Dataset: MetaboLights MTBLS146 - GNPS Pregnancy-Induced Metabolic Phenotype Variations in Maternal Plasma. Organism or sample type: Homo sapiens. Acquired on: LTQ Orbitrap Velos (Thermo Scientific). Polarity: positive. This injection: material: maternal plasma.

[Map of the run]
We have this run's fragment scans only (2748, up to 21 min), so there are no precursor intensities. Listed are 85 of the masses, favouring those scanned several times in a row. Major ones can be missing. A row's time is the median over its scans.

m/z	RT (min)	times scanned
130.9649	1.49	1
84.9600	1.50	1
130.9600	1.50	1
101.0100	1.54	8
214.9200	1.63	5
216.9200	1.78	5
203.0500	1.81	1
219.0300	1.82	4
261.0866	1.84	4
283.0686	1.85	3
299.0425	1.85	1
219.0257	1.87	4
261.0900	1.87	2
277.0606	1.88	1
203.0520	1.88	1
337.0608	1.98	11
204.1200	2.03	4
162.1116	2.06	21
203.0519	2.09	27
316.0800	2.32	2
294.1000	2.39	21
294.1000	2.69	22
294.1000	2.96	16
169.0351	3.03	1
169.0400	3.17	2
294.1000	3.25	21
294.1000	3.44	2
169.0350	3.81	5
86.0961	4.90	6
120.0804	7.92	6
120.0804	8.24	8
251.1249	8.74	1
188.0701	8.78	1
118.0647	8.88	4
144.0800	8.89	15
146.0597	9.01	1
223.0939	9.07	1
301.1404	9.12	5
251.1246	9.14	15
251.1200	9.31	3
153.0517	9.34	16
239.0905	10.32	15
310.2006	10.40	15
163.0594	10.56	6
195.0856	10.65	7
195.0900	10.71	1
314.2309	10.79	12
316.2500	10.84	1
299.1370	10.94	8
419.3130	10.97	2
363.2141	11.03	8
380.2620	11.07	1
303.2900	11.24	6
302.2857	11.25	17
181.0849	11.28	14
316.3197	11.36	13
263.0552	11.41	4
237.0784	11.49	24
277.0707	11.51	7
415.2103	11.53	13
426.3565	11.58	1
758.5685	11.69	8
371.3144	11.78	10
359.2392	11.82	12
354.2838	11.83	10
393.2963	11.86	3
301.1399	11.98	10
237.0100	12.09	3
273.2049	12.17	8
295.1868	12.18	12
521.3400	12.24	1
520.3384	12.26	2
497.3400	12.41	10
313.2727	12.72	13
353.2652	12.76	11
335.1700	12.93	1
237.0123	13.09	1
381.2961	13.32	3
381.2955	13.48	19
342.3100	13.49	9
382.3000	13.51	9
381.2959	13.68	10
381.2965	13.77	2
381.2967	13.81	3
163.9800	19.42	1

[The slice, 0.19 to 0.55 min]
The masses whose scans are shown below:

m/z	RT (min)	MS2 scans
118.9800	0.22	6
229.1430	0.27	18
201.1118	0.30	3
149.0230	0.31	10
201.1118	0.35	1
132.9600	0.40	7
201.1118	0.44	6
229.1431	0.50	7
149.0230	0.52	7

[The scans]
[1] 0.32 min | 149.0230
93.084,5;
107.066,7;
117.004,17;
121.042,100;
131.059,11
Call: Best ion formula, uncertain: C8H5O3+. A better scan would help confirm this. Some main peaks are unassigned, so the spectrum may be mixed.

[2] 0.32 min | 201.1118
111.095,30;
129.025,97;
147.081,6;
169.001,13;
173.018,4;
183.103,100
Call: Best ion formula, uncertain: C10H17O4+. A better scan would help confirm this. Some main peaks are unassigned, so the spectrum may be mixed.

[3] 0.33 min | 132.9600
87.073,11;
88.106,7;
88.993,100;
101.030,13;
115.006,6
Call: Likely inorganic or metal-containing ion. A better scan would help confirm this. (p = 0.78)

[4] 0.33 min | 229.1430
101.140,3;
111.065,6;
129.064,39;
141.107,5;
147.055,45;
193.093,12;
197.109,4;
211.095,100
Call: Composition C12H21O4+; not identified further. A better scan would help confirm this. Some main peaks are unassigned, so the spectrum may be mixed.

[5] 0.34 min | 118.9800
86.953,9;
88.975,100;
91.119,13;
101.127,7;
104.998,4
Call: Likely inorganic or metal-containing ion. A better scan would help confirm this. (p = 0.78)

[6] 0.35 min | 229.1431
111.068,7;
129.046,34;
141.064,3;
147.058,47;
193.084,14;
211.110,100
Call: Composition C12H21O4+; not identified further. A better scan would help confirm this. Some main peaks are unassigned, so the spectrum may be mixed.

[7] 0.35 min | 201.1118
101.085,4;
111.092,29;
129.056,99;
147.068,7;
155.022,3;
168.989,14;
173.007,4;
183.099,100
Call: Best ion formula, uncertain: C10H17O4+. A better scan would help confirm this.

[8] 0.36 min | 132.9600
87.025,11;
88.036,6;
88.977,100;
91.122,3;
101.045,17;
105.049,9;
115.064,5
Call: Likely inorganic or metal-containing ion. A better scan would help confirm this. (p = 0.78)

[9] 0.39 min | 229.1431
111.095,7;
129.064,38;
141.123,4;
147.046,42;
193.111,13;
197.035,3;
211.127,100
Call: Best ion formula, uncertain: C12H21O4+. A better scan would help confirm this. Some main peaks are unassigned, so the spectrum may be mixed.

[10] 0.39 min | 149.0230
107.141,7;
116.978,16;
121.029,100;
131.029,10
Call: Best ion formula, uncertain: C8H5O3+. (p = 0.65).
Peak formulas, by exact mass: 121.029: C7H5O2+

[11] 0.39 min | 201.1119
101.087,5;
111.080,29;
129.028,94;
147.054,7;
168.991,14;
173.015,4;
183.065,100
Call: Best ion formula, uncertain: C10H17O4+. A better scan would help confirm this. Some main peaks are unassigned, so the spectrum may be mixed.

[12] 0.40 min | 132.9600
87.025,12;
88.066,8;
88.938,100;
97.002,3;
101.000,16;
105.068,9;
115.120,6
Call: Likely inorganic or metal-containing ion. A better scan would help confirm this. (p = 0.78)

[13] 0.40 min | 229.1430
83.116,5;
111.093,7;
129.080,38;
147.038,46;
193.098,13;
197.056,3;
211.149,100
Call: Best ion formula, uncertain: C12H21O4+. A better scan would help confirm this. Some main peaks are unassigned, so the spectrum may be mixed.

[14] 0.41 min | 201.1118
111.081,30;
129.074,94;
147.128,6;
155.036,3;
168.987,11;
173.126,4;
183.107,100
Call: Best ion formula, uncertain: C10H17O4+. A better scan would help confirm this. Some main peaks are unassigned, so the spectrum may be mixed.

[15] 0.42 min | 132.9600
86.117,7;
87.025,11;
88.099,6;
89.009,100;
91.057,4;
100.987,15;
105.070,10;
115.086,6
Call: Likely inorganic or metal-containing ion. A better scan would help confirm this. (p = 0.78)

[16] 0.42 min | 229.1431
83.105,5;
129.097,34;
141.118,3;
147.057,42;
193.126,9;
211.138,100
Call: Composition C12H21O4+; not identified further. A better scan would help confirm this. Some main peaks are unassigned, so the spectrum may be mixed.

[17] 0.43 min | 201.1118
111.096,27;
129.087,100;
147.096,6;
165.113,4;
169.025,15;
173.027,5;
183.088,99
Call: Best ion formula, uncertain: C10H17O4+. A better scan would help confirm this. Some main peaks are unassigned, so the spectrum may be mixed.

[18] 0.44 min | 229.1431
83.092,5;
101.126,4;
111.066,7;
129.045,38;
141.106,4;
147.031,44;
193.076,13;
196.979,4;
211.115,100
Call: Best ion formula, uncertain: C12H21O4+. A better scan would help confirm this. Some main peaks are unassigned, so the spectrum may be mixed.

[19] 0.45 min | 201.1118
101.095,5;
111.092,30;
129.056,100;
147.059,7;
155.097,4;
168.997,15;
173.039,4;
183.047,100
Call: Best ion formula, uncertain: C10H17O4+. A better scan would help confirm this. Some main peaks are unassigned, so the spectrum may be mixed.

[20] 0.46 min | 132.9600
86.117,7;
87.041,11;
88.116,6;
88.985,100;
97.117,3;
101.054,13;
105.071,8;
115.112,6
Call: Likely inorganic or metal-containing ion. A better scan would help confirm this. (p = 0.78)

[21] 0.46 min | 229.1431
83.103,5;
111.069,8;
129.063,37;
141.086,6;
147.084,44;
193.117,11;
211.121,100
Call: Best ion formula, uncertain: C12H21O4+. A better scan would help confirm this. Some main peaks are unassigned, so the spectrum may be mixed.

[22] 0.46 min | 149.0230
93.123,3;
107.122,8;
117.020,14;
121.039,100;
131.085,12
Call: Best ion formula, uncertain: C8H5O3+. A better scan would help confirm this. Some main peaks are unassigned, so the spectrum may be mixed.

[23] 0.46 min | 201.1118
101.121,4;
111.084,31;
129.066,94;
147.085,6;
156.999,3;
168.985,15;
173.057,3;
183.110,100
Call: Best ion formula, uncertain: C10H17O4+. A better scan would help confirm this. Some main peaks are unassigned, so the spectrum may be mixed.

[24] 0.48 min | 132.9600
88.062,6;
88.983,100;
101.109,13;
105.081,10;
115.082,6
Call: Likely inorganic or metal-containing ion. A better scan would help confirm this. (p = 0.78)

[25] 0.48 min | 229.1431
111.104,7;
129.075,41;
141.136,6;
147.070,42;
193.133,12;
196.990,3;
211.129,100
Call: Best ion formula, uncertain: C12H21O4+. A better scan would help confirm this.

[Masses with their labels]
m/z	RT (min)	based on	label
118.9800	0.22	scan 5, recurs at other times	probably an inorganic or metal-containing ion (perhaps background, or a peak's tail)
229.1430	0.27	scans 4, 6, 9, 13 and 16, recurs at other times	probably C12H21O4+ (the spectrum may be mixed) (perhaps background, or a peak's tail)
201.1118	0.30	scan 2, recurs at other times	tentatively C10H17O4+ (the spectrum may be mixed) (perhaps background, or a peak's tail)
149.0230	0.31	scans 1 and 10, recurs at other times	tentatively C8H5O3+ (the spectrum may be mixed) (perhaps background, or a peak's tail)
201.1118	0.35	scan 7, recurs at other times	tentatively C10H17O4+ (perhaps background, or a peak's tail)
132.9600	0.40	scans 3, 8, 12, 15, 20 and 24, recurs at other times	probably an inorganic or metal-containing ion (perhaps background, or a peak's tail)
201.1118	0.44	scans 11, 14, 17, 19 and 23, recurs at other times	tentatively C10H17O4+ (the spectrum may be mixed) (perhaps background, or a peak's tail)
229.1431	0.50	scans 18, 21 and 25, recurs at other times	tentatively C12H21O4+ (the spectrum may be mixed) (perhaps background, or a peak's tail)
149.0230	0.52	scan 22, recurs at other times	tentatively C8H5O3+ (the spectrum may be mixed) (perhaps background, or a peak's tail)